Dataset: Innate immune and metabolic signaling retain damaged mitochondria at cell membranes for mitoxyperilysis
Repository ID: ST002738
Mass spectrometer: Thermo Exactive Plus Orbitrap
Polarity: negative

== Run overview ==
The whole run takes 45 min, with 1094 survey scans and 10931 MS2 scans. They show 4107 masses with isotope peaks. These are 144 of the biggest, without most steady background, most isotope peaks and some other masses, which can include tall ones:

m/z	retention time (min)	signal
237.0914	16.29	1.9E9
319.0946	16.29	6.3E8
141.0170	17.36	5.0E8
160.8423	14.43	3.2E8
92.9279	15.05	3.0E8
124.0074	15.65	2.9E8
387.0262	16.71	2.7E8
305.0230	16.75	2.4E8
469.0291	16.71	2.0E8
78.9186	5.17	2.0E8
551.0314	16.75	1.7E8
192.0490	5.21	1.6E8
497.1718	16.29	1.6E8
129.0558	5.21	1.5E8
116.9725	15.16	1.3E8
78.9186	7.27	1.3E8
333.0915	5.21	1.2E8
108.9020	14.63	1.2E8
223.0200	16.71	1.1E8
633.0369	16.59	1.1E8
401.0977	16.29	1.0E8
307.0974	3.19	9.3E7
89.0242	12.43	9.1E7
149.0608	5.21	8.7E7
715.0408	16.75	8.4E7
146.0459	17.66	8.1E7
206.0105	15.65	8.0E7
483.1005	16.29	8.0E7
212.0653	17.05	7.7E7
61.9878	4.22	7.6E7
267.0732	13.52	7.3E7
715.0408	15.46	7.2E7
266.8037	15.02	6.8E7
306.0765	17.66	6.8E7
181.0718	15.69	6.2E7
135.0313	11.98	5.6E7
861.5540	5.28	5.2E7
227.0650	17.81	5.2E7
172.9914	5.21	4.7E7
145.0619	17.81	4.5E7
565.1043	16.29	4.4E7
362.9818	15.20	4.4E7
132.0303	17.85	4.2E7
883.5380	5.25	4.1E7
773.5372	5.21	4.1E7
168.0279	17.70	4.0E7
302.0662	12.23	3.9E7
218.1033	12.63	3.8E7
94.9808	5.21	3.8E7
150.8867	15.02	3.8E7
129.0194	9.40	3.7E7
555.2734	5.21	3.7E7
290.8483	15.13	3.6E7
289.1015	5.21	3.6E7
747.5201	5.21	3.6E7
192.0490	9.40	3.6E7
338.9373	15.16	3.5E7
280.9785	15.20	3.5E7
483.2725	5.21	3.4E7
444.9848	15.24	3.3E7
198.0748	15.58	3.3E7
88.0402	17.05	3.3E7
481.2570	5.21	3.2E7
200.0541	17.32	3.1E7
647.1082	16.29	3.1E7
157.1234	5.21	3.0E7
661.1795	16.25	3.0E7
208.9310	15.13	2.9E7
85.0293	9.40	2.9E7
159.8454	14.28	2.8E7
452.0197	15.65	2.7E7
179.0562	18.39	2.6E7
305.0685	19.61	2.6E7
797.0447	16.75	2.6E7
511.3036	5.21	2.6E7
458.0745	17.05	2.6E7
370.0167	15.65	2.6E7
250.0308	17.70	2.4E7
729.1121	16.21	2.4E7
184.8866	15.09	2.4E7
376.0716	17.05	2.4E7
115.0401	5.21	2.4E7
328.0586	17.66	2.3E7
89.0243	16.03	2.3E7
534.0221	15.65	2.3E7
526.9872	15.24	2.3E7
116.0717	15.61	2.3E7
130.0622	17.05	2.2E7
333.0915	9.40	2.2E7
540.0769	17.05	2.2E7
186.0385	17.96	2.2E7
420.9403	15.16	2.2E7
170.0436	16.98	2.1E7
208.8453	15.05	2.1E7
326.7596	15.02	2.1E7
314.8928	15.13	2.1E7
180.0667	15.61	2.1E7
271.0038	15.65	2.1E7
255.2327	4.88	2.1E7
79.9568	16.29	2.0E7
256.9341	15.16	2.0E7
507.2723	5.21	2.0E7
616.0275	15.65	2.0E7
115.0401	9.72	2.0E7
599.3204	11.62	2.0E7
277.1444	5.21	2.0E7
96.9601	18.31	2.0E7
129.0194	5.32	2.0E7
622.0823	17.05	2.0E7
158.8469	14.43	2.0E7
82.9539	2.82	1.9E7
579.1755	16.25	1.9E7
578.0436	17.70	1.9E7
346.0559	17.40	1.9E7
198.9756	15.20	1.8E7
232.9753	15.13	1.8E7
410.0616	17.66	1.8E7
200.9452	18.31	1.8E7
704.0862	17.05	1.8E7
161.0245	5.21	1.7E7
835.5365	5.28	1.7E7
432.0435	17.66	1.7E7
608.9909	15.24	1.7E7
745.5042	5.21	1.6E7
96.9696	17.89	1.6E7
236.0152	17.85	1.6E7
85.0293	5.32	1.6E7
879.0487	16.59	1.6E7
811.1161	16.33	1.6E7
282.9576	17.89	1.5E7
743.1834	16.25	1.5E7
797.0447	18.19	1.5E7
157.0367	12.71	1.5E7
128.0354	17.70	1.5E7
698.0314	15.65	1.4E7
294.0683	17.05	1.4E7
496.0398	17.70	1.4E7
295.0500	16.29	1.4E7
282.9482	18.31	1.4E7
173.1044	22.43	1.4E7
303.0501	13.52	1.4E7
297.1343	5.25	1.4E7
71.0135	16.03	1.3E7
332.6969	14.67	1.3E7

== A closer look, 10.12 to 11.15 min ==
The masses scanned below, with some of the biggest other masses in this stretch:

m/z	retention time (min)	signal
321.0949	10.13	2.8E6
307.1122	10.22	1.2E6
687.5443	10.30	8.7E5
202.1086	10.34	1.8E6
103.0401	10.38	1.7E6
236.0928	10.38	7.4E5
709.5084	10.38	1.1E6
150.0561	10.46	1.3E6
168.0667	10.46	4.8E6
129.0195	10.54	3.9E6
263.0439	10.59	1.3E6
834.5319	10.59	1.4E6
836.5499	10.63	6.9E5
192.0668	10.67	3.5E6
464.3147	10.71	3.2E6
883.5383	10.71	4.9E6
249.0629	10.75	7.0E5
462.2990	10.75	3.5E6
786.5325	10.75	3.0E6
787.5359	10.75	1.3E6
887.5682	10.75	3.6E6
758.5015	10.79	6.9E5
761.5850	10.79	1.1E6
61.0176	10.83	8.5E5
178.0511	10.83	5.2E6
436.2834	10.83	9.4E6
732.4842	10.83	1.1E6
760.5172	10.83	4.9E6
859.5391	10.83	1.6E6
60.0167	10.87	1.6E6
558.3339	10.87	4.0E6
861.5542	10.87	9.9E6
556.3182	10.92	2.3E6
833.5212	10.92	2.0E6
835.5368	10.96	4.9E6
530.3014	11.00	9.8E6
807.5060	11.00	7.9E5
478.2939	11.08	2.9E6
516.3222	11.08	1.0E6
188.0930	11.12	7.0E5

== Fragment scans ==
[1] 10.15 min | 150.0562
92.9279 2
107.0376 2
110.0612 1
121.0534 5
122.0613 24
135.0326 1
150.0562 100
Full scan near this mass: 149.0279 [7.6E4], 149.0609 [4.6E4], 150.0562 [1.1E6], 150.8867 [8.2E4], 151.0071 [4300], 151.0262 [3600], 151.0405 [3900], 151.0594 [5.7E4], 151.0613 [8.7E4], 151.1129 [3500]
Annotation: Ion formula C8H8NO2-; adduct and structure open.
Peak assignments: 121.0534 C7H7NO-•; 122.0613 C7H8NO- (CO lost); 150.0562 C8H8NO2- (precursor)

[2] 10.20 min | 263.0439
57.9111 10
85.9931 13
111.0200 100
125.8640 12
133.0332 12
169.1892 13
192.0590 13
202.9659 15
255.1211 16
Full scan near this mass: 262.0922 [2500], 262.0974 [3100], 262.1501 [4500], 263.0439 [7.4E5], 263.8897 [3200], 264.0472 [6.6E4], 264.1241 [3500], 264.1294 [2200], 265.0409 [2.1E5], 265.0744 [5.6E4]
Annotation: Low-mass fragments fit 111.0200 C4H3N2O2-. Tentative formulas, best first: C8H12N2O6P-, score 0.10.

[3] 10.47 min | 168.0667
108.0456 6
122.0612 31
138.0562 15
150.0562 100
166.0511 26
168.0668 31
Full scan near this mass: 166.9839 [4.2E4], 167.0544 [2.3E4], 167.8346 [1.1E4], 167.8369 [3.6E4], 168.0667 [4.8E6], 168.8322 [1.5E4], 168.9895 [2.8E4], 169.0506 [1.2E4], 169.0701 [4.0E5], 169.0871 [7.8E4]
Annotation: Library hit: pyridoxine; C8H11NO3; [M-H]-; Cc1ncc(CO)c(CO)c1O.
Peak assignments: 108.0456 C6H6NO- (C2H4O2 lost); 122.0612 C7H8NO- (CH2O2 lost); 138.0562 C7H8NO2- (CH2O lost); 150.0562 C8H8NO2- (H2O lost); 168.0668 C8H10NO3- (precursor)

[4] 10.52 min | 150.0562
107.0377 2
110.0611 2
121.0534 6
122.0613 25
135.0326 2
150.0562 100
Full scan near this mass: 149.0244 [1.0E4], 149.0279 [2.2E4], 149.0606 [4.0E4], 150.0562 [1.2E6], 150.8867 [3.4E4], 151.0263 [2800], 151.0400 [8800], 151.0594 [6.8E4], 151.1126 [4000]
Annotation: Appears at about the same time as scan 3, and the two masses fit one molecule, C8H11NO3, as [M-H]- there and [M-H-H2O]- here. That would make the ion C8H8NO2-.
Peak assignments: 121.0534 C7H7NO-•; 122.0613 C7H8NO- (CO lost); 150.0562 C8H8NO2- (precursor)

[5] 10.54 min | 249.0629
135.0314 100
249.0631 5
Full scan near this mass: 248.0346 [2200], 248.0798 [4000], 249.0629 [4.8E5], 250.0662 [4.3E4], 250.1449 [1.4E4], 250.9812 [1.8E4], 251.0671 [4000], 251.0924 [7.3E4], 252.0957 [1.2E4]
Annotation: Ion C10H9N4O4-, likely [M-H]- of C10H10N4O4; structure open.
Peak assignments: 135.0314 C5H3N4O-; 249.0631 C10H9N4O4- (precursor)

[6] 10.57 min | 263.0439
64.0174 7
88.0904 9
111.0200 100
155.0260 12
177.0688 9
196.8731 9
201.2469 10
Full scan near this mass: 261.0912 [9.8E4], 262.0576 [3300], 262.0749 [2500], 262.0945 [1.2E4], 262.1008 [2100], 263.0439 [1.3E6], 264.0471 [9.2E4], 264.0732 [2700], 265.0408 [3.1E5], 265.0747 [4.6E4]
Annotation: Tentatively deoxyuridine, O=c1ccn(C2CC(O)C(CO)O2)c(=O)[nH]1 or a related isomer (C9H12N2O5, [M+Cl]-). This scan alone may not settle the call.
Peak assignments: 111.0200 C4H3N2O2-
Structure candidates for C9H12N2O5 [M+Cl]-, most likely first: 0.35 deoxyuridine, O=c1ccn(C2CC(O)C(CO)O2)c(=O)[nH]1; 0.05 CC1OC(n2ccc(=O)[nH]c2=O)C(O)C1O; 0.60 other

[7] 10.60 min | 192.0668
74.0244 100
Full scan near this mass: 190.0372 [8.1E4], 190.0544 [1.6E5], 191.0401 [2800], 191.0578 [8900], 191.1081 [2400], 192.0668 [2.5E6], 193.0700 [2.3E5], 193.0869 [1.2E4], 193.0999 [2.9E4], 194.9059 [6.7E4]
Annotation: [M-H]- of C10H11NO3; best candidate, uncertain: Phenylacetylglycine, O=C(O)CNC(=O)Cc1ccccc1.
Peak assignments: 74.0244 C2H4NO2-
Structure candidates for C10H11NO3 [M-H]-, most likely first: 0.68 Phenylacetylglycine, O=C(O)CNC(=O)Cc1ccccc1; 0.32 other

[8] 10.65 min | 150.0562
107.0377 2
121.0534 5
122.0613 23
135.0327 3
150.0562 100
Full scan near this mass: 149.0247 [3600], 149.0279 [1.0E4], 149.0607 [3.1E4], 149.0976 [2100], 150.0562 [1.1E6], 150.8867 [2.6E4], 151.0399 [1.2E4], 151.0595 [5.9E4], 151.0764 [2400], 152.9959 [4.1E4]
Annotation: Appears at about the same time as scan 3, and together they fit one molecule, C8H11NO3, as [M-H]- there and [M-H-H2O]- here. So this ion is probably C8H8NO2-.
Peak assignments: 121.0534 C7H7NO-•; 122.0613 C7H8NO- (CO lost); 135.0327 C7H5NO2-•; 150.0562 C8H8NO2- (precursor)

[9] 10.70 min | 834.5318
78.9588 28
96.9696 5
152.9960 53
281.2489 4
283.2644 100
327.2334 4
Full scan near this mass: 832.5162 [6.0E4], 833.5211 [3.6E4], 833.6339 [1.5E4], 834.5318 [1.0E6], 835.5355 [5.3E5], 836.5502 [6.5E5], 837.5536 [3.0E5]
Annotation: Ion C46H77NO10P-, likely [M-H]- of C46H78NO10P; structure open. Class: Glycerophospholipids.
Peak assignments: 78.9588 O3P-; 96.9696 H2O4P-; 152.9960 C3H6O5P-; 281.2489 C18H33O2-; 283.2644 C18H35O2-; 327.2334 C22H31O2-

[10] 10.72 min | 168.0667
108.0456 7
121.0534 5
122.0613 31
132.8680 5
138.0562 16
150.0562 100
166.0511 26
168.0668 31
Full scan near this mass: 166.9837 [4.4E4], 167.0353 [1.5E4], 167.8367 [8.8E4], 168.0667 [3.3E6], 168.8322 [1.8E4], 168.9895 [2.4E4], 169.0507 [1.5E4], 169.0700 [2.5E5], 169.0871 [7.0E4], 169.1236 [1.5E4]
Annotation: pyridoxine, C8H11NO3, [M-H]-, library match (level 2). SMILES Cc1ncc(CO)c(CO)c1O.
Peak assignments: 108.0456 C6H6NO- (C2H4O2 lost); 122.0613 C7H8NO- (CH2O2 lost); 138.0562 C7H8NO2- (CH2O lost); 150.0562 C8H8NO2- (H2O lost); 168.0668 C8H10NO3- (precursor)

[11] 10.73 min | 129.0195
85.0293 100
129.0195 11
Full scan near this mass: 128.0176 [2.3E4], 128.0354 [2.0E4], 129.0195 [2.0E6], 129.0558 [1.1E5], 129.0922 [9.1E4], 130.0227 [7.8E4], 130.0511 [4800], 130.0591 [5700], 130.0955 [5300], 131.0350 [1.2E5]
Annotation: Ion C5H5O4-, likely [M-H]- of C5H6O4; structure open.
Peak assignments: 85.0293 C4H5O2- (CO2 lost); 129.0195 C5H5O4- (precursor)
Structure candidates for C5H6O4 [M-H]-, most likely first: 0.26 Itaconic acid, C=C(CC(=O)O)C(=O)O; 0.04 3-hydroxy-4-oxopent-2-enoic acid, CC(=O)C(O)=CC(=O)O; 0.70 other

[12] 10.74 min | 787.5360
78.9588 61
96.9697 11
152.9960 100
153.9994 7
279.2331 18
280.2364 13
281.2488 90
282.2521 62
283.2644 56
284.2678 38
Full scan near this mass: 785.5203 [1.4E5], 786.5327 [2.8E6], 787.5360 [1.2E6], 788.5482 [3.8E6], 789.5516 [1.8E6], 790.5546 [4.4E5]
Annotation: Tentatively the lipid PS 36:2 (C42H78NO10P, [M-H]-). The selected precursor is its M+1 isotope peak.

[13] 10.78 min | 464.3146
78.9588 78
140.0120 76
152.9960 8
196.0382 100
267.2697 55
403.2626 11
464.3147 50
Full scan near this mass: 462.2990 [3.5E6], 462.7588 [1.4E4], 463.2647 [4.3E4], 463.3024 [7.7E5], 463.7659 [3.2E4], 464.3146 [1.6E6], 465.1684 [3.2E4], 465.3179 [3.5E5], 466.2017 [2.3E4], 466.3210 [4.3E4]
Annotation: Ion formula C23H47NO6P-; adduct and structure open.
Peak assignments: 78.9588 O3P-; 140.0120 C2H7NO4P-; 152.9960 C3H6O5P-; 196.0382 C5H11NO5P-; 267.2697 C18H35O-; 403.2626 C21H40O5P- (C2H7NO lost); 464.3147 C23H47NO6P- (precursor)

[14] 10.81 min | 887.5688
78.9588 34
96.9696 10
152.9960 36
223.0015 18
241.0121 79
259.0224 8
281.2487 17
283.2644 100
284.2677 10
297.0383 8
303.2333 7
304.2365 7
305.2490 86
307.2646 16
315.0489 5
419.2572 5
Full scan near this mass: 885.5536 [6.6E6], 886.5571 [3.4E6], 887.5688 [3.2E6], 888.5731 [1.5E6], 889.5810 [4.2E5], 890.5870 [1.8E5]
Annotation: Level 3: PI 18:0_20:3 | C47H85O13P | [M-H]-. Chain lengths come from the fragments; sn-positions and double-bond positions are open.
Peak assignments: 78.9588 O3P-; 96.9696 H2O4P-; 152.9960 C3H6O5P-; 223.0015 C6H8O7P-; 241.0121 C6H10O8P-; 259.0224 C6H12O9P-; 281.2487 C18H33O2-; 283.2644 C18H35O2-; 297.0383 C9H14O9P-; 303.2333 C20H31O2-; 305.2490 C20H33O2-; 307.2646 C20H35O2-; 315.0489 C9H16O10P-; 419.2572 C21H40O6P-

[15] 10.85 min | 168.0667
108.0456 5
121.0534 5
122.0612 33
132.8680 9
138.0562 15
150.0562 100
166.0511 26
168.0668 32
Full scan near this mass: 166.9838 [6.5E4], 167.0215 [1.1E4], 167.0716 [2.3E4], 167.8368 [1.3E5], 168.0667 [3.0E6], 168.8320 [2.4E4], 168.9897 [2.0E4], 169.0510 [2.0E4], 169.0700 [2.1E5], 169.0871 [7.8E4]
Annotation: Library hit: pyridoxine; C8H11NO3; [M-H]-; Cc1ncc(CO)c(CO)c1O.
Peak assignments: 108.0456 C6H6NO- (C2H4O2 lost); 122.0612 C7H8NO- (CH2O2 lost); 138.0562 C7H8NO2- (CH2O lost); 150.0562 C8H8NO2- (H2O lost); 168.0668 C8H10NO3- (precursor)

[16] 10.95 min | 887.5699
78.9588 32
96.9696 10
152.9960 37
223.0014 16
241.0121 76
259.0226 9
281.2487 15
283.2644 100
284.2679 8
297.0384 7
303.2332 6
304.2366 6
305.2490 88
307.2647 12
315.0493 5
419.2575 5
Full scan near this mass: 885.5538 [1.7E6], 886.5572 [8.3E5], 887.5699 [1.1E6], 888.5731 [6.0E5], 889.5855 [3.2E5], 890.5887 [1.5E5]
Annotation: Ion C47H84O13P-, likely [M-H]- of C47H85O13P; structure open.
Peak assignments: 78.9588 O3P-; 96.9696 H2O4P-; 152.9960 C3H6O5P-; 223.0014 C6H8O7P-; 241.0121 C6H10O8P-; 259.0226 C6H12O9P-; 281.2487 C18H33O2-; 283.2644 C18H35O2-; 297.0384 C9H14O9P-; 303.2332 C20H31O2-; 305.2490 C20H33O2-; 307.2647 C20H35O2-; 315.0493 C9H16O10P-; 419.2575 C21H40O6P-

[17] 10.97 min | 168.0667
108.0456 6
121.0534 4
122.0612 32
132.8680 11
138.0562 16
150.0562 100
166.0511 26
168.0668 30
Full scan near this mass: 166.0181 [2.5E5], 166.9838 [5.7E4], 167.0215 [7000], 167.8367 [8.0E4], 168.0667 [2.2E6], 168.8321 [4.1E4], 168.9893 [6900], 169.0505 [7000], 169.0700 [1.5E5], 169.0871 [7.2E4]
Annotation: [M-H]-, C8H11NO3, Cc1ncc(CO)c(CO)c1O, pyridoxine [level 2].
Peak assignments: 108.0456 C6H6NO- (C2H4O2 lost); 122.0612 C7H8NO- (CH2O2 lost); 138.0562 C7H8NO2- (CH2O lost); 150.0562 C8H8NO2- (H2O lost); 168.0668 C8H10NO3- (precursor)

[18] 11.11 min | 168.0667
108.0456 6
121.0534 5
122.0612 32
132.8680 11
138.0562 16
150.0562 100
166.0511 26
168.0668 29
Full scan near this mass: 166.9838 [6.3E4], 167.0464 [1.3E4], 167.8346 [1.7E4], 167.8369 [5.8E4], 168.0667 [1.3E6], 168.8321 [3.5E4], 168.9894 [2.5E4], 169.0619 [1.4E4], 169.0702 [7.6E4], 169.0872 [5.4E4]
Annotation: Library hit: pyridoxine; C8H11NO3; [M-H]-; Cc1ncc(CO)c(CO)c1O.
Peak assignments: 108.0456 C6H6NO- (C2H4O2 lost); 122.0612 C7H8NO- (CH2O2 lost); 138.0562 C7H8NO2- (CH2O lost); 150.0562 C8H8NO2- (H2O lost); 168.0668 C8H10NO3- (precursor)

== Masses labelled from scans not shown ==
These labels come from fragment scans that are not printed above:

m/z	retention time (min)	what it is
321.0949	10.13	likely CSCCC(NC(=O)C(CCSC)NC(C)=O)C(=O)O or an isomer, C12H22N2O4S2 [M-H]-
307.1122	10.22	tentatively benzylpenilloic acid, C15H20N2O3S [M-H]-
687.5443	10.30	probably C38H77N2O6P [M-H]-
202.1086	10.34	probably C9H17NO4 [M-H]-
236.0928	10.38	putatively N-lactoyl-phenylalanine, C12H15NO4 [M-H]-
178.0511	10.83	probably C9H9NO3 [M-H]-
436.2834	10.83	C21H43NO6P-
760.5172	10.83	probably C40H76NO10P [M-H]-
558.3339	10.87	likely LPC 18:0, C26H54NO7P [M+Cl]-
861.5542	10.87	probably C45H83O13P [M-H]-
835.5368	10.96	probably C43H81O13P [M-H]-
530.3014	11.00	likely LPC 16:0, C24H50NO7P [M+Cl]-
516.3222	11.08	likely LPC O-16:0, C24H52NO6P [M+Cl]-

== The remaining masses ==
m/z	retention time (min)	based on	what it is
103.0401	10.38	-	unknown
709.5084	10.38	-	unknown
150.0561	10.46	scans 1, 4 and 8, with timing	probably [M-H-H2O]- of the molecule that gives 168.0667 (putatively pyridoxine)
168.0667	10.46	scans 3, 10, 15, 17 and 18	putatively pyridoxine, C8H11NO3 [M-H]-
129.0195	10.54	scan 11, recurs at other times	probably C5H6O4 [M-H]- (perhaps background, or a peak's tail)
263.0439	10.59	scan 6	tentatively deoxyuridine or an isomer, C9H12N2O5 [M+Cl]-
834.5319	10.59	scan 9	probably C46H78NO10P [M-H]-
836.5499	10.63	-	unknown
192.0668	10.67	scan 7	tentatively Phenylacetylglycine, C10H11NO3 [M-H]-
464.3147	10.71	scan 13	C23H47NO6P-
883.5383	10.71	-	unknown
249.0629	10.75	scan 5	probably C10H10N4O4 [M-H]-
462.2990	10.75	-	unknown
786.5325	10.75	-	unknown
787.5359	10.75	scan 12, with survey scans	probably an isotope peak of 786.5325
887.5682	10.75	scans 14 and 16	PI 18:0_20:3, C47H85O13P [M-H]-
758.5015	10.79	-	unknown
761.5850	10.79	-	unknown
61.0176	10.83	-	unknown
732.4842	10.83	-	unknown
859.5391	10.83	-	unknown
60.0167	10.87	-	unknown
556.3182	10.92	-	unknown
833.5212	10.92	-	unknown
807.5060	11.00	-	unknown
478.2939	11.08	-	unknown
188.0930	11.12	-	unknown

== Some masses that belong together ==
- At 10.46 min, 2 masses probably come from one molecule, putatively pyridoxine (C8H11NO3): 168.0667 [M-H]- and 150.0561 [M-H-H2O]-.